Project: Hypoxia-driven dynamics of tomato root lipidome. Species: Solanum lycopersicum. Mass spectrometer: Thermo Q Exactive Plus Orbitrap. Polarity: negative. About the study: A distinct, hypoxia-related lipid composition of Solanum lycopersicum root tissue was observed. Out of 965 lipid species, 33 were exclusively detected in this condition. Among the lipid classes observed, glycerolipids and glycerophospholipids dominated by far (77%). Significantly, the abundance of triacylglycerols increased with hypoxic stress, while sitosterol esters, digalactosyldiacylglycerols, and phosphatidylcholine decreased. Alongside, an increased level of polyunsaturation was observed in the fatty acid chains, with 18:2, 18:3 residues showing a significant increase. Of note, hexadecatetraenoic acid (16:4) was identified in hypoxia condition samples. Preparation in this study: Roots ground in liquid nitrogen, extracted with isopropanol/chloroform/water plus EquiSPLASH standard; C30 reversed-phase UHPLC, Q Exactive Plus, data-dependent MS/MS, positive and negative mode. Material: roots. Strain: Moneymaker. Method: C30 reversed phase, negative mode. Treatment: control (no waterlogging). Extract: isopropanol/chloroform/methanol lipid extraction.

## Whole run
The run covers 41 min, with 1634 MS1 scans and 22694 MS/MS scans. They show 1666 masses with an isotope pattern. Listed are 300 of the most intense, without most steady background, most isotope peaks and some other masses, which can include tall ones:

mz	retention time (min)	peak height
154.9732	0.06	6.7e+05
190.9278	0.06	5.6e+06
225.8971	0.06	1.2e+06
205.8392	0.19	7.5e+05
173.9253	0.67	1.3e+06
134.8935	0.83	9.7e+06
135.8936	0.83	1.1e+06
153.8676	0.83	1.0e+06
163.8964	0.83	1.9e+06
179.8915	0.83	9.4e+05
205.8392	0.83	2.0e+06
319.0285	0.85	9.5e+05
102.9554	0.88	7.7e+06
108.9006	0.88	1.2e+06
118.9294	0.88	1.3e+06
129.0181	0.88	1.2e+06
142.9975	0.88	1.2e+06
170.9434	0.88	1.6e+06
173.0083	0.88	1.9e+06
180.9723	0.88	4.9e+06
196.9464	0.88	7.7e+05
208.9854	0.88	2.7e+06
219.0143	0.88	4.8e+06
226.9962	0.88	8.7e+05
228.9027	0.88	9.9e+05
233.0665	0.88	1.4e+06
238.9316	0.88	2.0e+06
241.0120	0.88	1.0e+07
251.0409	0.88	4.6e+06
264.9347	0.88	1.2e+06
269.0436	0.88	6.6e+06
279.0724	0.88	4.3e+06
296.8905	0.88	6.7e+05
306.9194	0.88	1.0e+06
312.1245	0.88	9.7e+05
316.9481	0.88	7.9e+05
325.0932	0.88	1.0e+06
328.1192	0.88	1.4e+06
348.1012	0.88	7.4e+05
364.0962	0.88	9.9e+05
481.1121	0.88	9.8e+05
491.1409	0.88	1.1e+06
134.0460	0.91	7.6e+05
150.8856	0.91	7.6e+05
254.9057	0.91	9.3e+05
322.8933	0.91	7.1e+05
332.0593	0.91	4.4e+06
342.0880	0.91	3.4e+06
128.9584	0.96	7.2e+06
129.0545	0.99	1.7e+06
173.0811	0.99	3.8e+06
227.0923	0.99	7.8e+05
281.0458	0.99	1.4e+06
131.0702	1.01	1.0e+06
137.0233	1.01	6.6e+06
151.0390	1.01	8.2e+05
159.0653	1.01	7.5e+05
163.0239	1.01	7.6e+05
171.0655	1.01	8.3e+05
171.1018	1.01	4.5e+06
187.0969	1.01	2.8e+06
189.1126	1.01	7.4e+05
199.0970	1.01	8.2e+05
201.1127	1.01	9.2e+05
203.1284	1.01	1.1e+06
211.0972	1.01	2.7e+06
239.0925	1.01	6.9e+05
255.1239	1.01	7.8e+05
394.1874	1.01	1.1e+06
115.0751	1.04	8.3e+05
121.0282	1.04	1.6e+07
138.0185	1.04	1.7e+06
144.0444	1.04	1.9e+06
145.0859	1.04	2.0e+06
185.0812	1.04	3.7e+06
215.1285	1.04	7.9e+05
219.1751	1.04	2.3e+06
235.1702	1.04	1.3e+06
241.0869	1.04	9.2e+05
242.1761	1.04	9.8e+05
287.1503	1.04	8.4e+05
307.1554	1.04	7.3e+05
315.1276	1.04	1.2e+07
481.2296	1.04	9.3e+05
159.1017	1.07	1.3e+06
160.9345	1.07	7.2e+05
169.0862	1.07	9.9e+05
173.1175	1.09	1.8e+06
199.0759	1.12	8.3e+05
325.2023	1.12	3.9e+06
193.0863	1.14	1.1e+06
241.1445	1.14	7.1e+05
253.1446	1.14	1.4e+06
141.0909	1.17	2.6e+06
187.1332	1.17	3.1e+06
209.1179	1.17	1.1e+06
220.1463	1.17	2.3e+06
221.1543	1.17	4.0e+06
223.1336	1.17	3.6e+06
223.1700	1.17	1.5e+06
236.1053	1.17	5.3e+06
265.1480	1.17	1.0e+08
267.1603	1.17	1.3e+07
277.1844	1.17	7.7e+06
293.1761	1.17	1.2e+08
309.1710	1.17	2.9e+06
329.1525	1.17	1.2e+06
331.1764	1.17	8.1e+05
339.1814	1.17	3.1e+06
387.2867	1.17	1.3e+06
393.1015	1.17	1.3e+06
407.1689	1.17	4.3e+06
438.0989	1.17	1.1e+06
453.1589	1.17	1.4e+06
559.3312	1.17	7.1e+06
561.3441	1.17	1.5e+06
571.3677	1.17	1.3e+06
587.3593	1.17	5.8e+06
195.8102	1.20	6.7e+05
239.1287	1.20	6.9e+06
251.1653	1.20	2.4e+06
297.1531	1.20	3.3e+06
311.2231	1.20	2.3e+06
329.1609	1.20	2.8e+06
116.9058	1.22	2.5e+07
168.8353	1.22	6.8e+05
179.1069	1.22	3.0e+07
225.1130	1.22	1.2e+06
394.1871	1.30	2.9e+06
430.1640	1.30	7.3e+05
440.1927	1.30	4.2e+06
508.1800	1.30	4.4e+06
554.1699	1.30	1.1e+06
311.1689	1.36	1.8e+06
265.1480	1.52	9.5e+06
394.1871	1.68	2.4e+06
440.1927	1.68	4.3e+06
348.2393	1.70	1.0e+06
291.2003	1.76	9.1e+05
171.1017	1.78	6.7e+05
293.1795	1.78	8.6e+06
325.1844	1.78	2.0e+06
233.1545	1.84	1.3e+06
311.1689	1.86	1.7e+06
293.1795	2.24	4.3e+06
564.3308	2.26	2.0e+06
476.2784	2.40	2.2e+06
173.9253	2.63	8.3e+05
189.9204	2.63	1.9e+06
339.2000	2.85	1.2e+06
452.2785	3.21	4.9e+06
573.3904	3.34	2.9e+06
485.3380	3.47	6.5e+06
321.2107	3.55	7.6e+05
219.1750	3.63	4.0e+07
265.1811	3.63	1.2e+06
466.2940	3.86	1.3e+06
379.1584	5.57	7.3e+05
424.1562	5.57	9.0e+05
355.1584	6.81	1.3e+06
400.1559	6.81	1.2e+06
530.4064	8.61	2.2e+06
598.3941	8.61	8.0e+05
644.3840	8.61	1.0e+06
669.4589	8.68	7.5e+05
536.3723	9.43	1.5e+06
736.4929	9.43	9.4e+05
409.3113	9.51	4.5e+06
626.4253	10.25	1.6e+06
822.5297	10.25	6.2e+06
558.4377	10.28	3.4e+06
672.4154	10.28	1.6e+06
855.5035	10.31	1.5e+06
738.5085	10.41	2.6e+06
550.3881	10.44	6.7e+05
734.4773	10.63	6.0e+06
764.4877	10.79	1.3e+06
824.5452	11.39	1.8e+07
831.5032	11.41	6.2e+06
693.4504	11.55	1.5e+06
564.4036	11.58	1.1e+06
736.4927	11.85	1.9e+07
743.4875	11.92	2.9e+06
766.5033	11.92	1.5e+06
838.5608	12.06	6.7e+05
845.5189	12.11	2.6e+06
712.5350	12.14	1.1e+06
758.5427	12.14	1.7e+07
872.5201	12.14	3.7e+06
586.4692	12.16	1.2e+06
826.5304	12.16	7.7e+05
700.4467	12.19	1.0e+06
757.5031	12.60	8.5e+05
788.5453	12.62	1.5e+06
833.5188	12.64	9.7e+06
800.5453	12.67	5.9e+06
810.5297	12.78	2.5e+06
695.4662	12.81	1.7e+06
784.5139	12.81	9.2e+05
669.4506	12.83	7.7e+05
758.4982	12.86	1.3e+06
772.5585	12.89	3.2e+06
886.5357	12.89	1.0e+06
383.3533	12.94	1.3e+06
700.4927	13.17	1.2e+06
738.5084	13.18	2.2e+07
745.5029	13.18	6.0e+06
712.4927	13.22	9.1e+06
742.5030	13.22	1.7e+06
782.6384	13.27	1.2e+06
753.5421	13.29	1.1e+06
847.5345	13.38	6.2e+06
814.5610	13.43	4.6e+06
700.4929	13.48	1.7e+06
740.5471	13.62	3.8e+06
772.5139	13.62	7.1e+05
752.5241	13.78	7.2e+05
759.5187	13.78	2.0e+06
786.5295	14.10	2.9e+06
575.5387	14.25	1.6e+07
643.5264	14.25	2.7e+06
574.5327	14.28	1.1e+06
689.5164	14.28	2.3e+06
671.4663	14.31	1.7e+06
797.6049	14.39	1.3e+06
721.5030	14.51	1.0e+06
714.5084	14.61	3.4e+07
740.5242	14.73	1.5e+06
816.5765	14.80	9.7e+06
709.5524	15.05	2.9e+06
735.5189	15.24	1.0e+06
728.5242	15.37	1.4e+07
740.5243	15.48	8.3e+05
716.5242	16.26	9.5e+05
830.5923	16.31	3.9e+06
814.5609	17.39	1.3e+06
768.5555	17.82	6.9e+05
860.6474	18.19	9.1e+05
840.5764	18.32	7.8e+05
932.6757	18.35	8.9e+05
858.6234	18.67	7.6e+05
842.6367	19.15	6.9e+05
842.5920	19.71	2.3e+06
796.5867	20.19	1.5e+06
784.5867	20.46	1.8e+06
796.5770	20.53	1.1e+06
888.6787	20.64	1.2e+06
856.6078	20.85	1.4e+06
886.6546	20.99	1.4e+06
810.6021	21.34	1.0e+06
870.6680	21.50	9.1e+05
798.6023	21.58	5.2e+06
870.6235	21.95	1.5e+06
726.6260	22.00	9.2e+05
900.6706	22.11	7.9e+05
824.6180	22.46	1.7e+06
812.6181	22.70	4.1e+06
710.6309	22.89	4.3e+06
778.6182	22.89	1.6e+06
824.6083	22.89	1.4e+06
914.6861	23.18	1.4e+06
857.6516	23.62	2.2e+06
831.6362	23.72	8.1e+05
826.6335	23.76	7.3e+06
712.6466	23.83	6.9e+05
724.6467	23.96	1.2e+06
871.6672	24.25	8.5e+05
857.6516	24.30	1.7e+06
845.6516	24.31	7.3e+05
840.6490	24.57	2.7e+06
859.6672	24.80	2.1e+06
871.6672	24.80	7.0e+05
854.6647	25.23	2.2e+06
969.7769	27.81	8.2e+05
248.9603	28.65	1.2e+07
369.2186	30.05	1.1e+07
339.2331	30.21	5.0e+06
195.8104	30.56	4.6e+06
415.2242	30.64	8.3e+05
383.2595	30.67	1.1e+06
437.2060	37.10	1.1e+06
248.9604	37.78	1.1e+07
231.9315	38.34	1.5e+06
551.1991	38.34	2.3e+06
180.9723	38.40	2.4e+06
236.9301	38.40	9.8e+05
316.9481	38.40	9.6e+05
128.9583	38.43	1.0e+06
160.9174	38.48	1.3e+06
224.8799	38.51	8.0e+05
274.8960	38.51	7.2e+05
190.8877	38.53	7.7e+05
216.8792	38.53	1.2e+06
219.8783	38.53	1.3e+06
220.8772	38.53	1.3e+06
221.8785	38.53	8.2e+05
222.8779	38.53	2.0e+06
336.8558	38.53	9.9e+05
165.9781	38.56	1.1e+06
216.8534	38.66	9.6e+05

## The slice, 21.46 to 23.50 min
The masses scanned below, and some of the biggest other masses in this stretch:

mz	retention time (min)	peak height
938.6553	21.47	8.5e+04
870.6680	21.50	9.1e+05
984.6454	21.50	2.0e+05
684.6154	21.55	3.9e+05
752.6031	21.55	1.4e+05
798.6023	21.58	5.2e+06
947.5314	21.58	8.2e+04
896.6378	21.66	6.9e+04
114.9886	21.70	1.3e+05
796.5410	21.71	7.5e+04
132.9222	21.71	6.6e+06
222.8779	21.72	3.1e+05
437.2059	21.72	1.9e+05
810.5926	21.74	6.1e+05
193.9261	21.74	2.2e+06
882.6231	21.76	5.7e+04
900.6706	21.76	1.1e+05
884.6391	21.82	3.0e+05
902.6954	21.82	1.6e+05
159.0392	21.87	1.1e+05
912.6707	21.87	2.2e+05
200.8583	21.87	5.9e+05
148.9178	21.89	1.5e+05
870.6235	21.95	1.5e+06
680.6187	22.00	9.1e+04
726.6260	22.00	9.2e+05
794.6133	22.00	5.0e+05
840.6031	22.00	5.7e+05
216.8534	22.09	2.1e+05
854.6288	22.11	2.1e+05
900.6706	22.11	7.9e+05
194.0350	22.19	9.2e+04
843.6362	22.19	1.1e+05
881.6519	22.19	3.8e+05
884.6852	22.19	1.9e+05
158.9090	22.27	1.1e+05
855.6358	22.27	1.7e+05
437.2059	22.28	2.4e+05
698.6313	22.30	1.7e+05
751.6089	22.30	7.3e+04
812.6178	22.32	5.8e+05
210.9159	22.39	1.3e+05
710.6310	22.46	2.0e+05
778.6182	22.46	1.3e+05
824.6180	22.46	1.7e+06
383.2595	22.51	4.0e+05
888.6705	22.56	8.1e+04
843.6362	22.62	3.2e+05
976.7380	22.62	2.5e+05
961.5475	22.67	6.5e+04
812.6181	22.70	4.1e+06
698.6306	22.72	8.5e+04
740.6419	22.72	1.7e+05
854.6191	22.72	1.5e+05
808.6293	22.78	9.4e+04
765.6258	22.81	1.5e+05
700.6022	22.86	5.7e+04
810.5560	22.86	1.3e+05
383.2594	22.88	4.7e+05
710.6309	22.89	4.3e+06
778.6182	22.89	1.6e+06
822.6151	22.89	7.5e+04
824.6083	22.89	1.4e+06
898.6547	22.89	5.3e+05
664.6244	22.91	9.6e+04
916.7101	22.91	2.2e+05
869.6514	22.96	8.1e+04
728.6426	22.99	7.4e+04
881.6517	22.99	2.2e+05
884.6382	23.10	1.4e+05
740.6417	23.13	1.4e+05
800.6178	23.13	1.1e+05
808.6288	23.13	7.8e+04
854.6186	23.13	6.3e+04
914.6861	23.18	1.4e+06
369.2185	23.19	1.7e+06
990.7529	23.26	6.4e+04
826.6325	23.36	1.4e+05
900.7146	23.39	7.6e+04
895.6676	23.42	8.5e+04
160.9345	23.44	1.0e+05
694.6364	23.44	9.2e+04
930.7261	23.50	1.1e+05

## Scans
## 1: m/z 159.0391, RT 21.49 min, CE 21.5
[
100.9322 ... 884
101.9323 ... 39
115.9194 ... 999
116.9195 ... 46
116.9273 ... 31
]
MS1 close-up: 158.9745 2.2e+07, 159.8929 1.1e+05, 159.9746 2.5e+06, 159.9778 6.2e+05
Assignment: Likely inorganic or metal-containing ion. The spectrum may be mixed.

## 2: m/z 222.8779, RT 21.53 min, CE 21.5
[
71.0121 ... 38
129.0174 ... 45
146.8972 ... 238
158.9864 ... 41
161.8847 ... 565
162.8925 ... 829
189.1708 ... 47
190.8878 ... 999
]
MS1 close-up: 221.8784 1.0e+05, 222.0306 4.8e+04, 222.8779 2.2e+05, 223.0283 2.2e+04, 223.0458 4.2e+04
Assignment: Likely inorganic or metal-containing ion.

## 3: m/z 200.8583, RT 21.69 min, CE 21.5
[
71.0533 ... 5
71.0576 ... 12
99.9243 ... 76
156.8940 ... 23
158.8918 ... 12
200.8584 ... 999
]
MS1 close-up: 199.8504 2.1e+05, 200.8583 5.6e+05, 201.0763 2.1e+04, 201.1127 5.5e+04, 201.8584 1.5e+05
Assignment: Likely inorganic or metal-containing ion.

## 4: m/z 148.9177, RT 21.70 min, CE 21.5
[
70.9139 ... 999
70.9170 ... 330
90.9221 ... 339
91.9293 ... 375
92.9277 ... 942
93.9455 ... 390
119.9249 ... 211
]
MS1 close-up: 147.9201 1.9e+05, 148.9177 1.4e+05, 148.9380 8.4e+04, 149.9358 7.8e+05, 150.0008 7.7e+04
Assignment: Likely inorganic or metal-containing ion.

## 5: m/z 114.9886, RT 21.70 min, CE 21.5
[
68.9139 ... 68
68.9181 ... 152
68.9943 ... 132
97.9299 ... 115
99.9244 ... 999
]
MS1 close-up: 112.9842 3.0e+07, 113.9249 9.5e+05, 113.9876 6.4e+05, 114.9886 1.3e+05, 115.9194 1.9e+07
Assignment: Likely inorganic or metal-containing ion. The spectrum may be mixed.

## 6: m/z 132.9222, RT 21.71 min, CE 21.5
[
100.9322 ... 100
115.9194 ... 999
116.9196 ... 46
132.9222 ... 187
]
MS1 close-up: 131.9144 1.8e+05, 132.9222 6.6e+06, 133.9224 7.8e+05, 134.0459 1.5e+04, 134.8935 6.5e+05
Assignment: Likely inorganic or metal-containing ion. This scan alone may not settle the call.

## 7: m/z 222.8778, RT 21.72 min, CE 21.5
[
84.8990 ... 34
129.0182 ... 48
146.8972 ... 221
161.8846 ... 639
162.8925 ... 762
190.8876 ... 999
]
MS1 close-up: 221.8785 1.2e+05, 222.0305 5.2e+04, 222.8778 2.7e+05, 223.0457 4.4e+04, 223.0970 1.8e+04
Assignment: Likely inorganic or metal-containing ion.

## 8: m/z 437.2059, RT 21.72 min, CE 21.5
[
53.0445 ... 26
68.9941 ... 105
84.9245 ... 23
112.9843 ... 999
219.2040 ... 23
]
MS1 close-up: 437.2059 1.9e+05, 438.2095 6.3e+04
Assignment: Tentative composition C23H30N2NaO5-. This ion alone may not settle the call.

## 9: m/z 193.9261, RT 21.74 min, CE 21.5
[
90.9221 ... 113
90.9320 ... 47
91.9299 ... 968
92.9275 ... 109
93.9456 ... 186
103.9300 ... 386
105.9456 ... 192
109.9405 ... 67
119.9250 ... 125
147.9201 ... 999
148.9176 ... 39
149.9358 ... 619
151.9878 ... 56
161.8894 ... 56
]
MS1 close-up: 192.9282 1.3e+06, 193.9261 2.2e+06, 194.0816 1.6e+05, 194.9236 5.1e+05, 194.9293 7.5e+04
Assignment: Likely inorganic or metal-containing ion.

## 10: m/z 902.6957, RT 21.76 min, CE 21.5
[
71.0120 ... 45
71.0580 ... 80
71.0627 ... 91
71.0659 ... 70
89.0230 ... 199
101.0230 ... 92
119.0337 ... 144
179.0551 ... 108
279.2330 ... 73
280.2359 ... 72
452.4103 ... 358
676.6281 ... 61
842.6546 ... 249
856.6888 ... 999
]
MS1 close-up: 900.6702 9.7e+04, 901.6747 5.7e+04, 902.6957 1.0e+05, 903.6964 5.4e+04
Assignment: The ion is C50H96NO12-.
Peak assignments:
  m/z 179.0551 C6H11O6-
  m/z 279.2330 C18H31O2-
  m/z 452.4103 C28H54NO3-
  m/z 856.6888 C49H94NO10- loss of CH2O2

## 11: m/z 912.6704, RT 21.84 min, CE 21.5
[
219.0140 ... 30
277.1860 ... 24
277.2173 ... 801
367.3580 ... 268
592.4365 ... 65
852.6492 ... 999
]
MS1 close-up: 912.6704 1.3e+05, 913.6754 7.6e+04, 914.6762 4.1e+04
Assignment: phosphatidylcholine; PC 18:3_24:0; C50H94NO8P; [M+HCOO]-. Chain lengths come from the fragments; sn-positions and double-bond positions are open.
Peak assignments:
  m/z 277.2173 C18H29O2-
  m/z 367.3580 C24H47O2-
  m/z 592.4365 C31H63NO7P-
  m/z 852.6492 C49H91NO8P- loss of C2H4O2

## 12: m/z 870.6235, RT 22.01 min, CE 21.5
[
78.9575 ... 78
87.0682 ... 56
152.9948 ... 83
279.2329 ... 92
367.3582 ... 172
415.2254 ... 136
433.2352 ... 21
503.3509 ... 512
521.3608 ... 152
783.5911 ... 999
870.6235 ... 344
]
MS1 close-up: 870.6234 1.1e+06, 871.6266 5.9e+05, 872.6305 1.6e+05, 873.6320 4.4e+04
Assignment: C48H89NO10P-; most likely C48H90NO10P as [M-H]-. No structure assigned.
Peak assignments:
  m/z 279.2329 C18H31O2-
  m/z 367.3582 C24H47O2-
  m/z 415.2254 C21H36O6P-
  m/z 503.3509 C27H52O6P-
  m/z 521.3608 C27H54O7P-
  m/z 783.5911 C45H84O8P- loss of C3H5NO2
  m/z 870.6235 precursor

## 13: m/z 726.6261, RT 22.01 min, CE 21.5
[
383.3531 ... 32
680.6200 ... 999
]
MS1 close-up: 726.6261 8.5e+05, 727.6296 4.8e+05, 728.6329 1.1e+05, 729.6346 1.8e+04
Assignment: The ion is C43H84NO7-.
Peak assignments:
  m/z 680.6200 C42H82NO5- loss of CH2O2

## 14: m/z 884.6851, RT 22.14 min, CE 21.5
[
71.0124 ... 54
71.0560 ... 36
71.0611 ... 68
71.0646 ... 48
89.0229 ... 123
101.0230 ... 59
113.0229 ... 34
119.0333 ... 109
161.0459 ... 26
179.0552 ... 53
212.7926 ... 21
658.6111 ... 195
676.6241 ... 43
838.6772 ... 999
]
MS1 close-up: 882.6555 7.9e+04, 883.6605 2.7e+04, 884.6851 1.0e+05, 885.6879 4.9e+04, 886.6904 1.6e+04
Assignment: The ion is C50H94NO11-. Likely class: Sphingolipids.
Peak assignments:
  m/z 179.0552 C6H11O6-
  m/z 676.6241 C43H82NO4-
  m/z 838.6772 C49H92NO9- loss of CH2O2

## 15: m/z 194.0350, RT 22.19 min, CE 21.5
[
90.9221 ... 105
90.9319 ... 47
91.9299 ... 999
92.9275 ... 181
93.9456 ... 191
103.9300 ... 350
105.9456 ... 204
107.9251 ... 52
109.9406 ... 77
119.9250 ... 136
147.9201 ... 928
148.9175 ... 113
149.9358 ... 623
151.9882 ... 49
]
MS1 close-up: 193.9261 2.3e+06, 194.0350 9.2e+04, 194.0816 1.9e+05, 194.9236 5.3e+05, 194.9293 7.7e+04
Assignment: Likely inorganic or metal-containing ion. The spectrum may be mixed.

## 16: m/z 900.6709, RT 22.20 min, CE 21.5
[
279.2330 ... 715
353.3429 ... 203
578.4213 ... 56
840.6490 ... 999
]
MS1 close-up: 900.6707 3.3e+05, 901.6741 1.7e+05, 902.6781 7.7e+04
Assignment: Level 3: PC 18:2_23:0 | C49H94NO8P | [M+HCOO]-.
Peak assignments:
  m/z 279.2330 C18H31O2-
  m/z 353.3429 C23H45O2-
  m/z 840.6490 C48H91NO8P- loss of C2H4O2

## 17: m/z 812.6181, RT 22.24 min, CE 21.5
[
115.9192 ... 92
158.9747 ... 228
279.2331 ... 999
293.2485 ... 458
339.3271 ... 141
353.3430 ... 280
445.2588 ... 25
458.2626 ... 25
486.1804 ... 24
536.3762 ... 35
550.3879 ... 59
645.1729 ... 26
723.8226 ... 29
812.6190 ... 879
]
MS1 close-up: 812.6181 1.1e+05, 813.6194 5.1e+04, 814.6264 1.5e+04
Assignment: C46H87NO8P-; most likely C46H88NO8P as [M-H]-. No structure assigned.
Peak assignments:
  m/z 279.2331 C18H31O2-
  m/z 293.2485 C19H33O2-
  m/z 339.3271 C22H43O2-
  m/z 353.3430 C23H45O2-
  m/z 550.3879 C28H57NO7P-
  m/z 812.6190 precursor

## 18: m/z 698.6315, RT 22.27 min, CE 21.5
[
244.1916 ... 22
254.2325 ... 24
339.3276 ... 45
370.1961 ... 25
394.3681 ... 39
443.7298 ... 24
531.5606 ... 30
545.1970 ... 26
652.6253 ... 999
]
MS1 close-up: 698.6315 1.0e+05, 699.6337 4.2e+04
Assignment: The ion is C42H84NO6-. Likely class: Sphingolipids.
Peak assignments:
  m/z 339.3276 C22H43O2-
  m/z 652.6253 C41H82NO4- loss of CH2O2

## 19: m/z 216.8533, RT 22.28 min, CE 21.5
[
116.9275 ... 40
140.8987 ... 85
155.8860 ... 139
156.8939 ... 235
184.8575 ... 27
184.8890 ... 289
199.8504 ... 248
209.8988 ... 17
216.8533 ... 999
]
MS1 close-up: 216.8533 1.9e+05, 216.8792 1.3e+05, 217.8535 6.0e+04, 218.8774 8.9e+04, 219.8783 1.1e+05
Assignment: Likely inorganic or metal-containing ion.

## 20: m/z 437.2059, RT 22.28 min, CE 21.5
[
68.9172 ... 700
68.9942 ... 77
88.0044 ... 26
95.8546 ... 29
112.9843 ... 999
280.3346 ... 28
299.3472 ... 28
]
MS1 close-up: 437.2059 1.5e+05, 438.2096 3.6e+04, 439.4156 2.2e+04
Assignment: Tentative composition C23H30N2NaO5-. This ion alone may not settle the call.

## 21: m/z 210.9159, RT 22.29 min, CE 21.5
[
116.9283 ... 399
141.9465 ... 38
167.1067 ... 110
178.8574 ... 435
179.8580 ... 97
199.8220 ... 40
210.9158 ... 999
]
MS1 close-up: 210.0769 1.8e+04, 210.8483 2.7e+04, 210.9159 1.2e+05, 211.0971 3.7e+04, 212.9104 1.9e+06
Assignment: Likely inorganic or metal-containing ion.

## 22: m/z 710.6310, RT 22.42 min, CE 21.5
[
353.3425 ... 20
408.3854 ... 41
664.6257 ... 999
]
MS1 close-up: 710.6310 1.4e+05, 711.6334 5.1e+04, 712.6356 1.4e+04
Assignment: The ion is C43H84NO6-.
Peak assignments:
  m/z 408.3854 C26H50NO2-
  m/z 664.6257 C42H82NO4- loss of CH2O2

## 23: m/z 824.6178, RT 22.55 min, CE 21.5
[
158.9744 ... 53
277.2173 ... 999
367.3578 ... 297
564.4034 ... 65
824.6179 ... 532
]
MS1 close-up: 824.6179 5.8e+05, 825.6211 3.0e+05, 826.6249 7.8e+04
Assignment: [M-H]- of PE 18:3_24:0, C47H88NO8P (rule-based lipid annotation). Double-bond positions are not determined.
Peak assignments:
  m/z 277.2173 C18H29O2-
  m/z 367.3578 C24H47O2-
  m/z 564.4034 C29H59NO7P-
  m/z 824.6179 precursor

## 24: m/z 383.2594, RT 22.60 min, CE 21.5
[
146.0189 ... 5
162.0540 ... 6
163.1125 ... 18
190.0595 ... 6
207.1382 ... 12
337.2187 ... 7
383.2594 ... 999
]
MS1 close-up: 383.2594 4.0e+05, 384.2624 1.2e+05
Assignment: C25H35O3-; most likely C25H36O3 as [M-H]-. No structure assigned.
Peak assignments:
  m/z 163.1125 C11H15O-
  m/z 207.1382 C13H19O2- loss of C12H16O
  m/z 383.2594 precursor

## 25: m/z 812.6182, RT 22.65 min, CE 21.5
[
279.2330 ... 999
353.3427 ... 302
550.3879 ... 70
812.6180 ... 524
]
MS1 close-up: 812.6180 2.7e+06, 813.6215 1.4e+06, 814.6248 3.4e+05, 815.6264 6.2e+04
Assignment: [M-H]- of PE 18:2_23:0, C46H88NO8P (rule-based lipid annotation).
Peak assignments:
  m/z 279.2330 C18H31O2-
  m/z 353.3427 C23H45O2-
  m/z 550.3879 C28H57NO7P-
  m/z 812.6180 precursor

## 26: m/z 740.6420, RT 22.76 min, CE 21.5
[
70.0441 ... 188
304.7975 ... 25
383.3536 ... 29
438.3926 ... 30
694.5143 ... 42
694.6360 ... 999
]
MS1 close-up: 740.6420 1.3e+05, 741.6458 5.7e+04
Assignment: The ion is C44H86NO7-.
Peak assignments:
  m/z 694.6360 C43H84NO5- loss of CH2O2

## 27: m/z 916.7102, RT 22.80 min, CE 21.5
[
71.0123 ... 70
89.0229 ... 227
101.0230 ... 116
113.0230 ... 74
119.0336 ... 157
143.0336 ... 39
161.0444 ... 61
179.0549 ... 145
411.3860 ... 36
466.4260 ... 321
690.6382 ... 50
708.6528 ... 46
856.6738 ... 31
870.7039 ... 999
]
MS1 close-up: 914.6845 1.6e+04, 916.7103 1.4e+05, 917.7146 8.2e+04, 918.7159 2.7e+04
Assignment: The ion is C51H98NO12-.
Peak assignments:
  m/z 466.4260 C29H56NO3-
  m/z 708.6528 C44H86NO5-
  m/z 870.7039 C50H96NO10- loss of CH2O2

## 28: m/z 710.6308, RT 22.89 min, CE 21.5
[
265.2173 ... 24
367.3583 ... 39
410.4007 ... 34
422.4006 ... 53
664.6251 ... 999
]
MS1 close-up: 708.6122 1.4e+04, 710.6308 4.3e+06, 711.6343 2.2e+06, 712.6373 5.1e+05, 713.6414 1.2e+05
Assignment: The ion is C43H84NO6-.
Peak assignments:
  m/z 422.4006 C27H52NO2-
  m/z 664.6251 C42H82NO4- loss of CH2O2

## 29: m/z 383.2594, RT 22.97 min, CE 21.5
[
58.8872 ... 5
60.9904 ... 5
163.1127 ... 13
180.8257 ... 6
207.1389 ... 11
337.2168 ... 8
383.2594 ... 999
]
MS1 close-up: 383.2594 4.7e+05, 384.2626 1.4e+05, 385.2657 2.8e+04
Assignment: C25H35O3-; most likely C25H36O3 as [M-H]-. No structure assigned.
Peak assignments:
  m/z 163.1127 C11H15O-
  m/z 207.1389 C13H19O2- loss of C12H16O
  m/z 337.2168 C23H29O2- loss of C2H6O
  m/z 383.2594 precursor

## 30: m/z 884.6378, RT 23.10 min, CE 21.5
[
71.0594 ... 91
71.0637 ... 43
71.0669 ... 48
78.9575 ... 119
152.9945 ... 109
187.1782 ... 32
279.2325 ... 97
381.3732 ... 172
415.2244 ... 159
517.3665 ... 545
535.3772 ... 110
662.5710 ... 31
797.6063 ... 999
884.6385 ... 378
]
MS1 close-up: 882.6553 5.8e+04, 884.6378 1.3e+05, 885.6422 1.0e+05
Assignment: C49H91NO10P-; most likely C49H92NO10P as [M-H]-. No structure assigned. Likely class: Glycerophospholipids.
Peak assignments:
  m/z 279.2325 C18H31O2-
  m/z 381.3732 C25H49O2-
  m/z 415.2244 C21H36O6P-
  m/z 517.3665 C28H54O6P-
  m/z 535.3772 C28H56O7P-
  m/z 797.6063 C46H86O8P- loss of C3H5NO2
  m/z 884.6385 precursor

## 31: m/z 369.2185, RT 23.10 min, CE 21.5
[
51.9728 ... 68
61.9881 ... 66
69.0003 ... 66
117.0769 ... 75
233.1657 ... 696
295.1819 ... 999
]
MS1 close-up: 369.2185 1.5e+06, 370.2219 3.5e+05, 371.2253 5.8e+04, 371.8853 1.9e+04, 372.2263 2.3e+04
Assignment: Tentative composition C22H29N2O3-.
Peak assignments:
  m/z 233.1657 C14H21N2O- loss of C8H8O2
  m/z 295.1819 C19H23N2O- loss of C3H6O2

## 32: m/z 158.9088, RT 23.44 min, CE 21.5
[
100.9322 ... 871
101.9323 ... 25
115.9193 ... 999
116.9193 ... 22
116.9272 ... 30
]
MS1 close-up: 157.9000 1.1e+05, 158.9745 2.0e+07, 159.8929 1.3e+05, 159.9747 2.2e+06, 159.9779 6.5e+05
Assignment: Likely inorganic or metal-containing ion. The spectrum may be mixed.

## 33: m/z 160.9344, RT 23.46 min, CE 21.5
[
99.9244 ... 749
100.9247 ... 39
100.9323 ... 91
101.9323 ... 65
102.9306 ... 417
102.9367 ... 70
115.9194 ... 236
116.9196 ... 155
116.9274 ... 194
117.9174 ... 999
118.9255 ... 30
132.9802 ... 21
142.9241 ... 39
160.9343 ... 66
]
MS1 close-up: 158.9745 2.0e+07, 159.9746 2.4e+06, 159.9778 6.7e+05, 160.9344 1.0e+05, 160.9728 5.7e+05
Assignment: Likely inorganic or metal-containing ion. The spectrum may be mixed.

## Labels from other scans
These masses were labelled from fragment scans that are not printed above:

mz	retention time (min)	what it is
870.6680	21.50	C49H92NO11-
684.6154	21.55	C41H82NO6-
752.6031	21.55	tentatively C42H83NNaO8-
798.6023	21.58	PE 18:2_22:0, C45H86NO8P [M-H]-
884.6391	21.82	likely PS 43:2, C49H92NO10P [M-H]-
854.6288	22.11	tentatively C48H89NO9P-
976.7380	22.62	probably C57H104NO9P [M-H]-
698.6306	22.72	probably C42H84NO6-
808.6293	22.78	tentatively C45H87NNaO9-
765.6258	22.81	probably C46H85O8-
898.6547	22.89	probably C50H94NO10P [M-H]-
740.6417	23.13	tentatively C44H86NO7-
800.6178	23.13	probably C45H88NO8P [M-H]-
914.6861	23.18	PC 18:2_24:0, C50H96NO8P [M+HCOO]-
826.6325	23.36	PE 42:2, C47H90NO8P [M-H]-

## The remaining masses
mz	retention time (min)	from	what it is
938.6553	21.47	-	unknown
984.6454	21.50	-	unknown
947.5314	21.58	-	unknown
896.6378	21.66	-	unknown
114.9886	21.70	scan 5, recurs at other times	probably an inorganic or metal-containing ion (perhaps background, or a peak's tail)
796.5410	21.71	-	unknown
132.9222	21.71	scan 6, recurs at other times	probably an inorganic or metal-containing ion (perhaps background, or a peak's tail)
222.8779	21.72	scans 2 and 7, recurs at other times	probably an inorganic or metal-containing ion (perhaps background, or a peak's tail)
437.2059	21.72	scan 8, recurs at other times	tentatively C23H30N2NaO5- (perhaps background, or a peak's tail)
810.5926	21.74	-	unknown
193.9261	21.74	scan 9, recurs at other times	probably an inorganic or metal-containing ion (perhaps background, or a peak's tail)
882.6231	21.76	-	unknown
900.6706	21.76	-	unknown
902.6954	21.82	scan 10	C50H96NO12-
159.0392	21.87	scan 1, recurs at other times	probably an inorganic or metal-containing ion (perhaps background, or a peak's tail)
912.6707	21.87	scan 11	PC 18:3_24:0, C50H94NO8P [M+HCOO]-
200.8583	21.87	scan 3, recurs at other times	probably an inorganic or metal-containing ion (perhaps background, or a peak's tail)
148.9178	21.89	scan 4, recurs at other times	probably an inorganic or metal-containing ion (perhaps background, or a peak's tail)
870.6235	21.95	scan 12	probably C48H90NO10P [M-H]-
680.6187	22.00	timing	probably [M-H]- of the molecule that gives 726.6260 (C42H83NO5)
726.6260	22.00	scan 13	C43H84NO7-, which with 680.6187 and 794.6133 fits [M+HCOO]- of C42H83NO5
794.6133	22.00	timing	probably [M+HCOO+HCOONa]- of the molecule that gives 726.6260 (C42H83NO5)
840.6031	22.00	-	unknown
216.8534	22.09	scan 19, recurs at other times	probably an inorganic or metal-containing ion (perhaps background, or a peak's tail)
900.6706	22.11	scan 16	PC 18:2_23:0, C49H94NO8P [M+HCOO]-
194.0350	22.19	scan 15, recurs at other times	probably an inorganic or metal-containing ion (perhaps background, or a peak's tail)
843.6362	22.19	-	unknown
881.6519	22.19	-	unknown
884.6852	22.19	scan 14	C50H94NO11-
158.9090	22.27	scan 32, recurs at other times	probably an inorganic or metal-containing ion (perhaps background, or a peak's tail)
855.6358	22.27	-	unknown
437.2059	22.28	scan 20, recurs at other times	tentatively C23H30N2NaO5- (perhaps background, or a peak's tail)
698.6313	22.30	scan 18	C42H84NO6-
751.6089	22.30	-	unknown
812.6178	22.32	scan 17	probably C46H88NO8P [M-H]-
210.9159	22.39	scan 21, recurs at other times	probably an inorganic or metal-containing ion (perhaps background, or a peak's tail)
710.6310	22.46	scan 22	C43H84NO6-
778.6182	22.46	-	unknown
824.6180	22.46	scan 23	PE 18:3_24:0, C47H88NO8P [M-H]-
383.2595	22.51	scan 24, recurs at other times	probably C25H36O3 [M-H]- (perhaps background, or a peak's tail)
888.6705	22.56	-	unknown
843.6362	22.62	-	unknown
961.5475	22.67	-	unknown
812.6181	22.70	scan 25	PE 18:2_23:0, C46H88NO8P [M-H]-
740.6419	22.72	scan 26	C44H86NO7-
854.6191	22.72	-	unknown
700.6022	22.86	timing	probably [M+Cl]- of the molecule that gives 710.6309 (C42H83NO4)
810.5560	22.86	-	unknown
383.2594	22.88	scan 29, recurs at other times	probably C25H36O3 [M-H]- (perhaps background, or a peak's tail)
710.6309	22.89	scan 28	C43H84NO6-, which with 664.6244, 700.6022 and 778.6182 fits [M+HCOO]- of C42H83NO4
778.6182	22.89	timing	probably [M+HCOO+HCOONa]- of the molecule that gives 710.6309 (C42H83NO4)
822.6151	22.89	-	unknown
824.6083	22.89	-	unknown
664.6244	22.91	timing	probably [M-H]- of the molecule that gives 710.6309 (C42H83NO4)
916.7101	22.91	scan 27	C51H98NO12-
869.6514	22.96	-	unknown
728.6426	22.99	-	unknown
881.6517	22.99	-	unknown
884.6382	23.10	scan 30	probably C49H92NO10P [M-H]-
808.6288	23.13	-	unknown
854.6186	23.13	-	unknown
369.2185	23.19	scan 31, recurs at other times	tentatively C22H29N2O3- (perhaps background, or a peak's tail)
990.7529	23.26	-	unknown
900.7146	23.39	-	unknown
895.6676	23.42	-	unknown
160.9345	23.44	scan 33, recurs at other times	probably an inorganic or metal-containing ion (perhaps background, or a peak's tail)
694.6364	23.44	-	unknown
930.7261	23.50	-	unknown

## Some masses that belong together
- At 22.00 min, 3 masses probably come from one molecule, C42H83NO5: 726.6260 [M+HCOO]-, 680.6187 [M-H]- and 794.6133 [M+HCOO+HCOONa]-.
- At 22.89 min, 4 masses probably come from one molecule, C42H83NO4: 710.6309 [M+HCOO]-, 664.6244 [M-H]-, 700.6022 [M+Cl]- and 778.6182 [M+HCOO+HCOONa]-.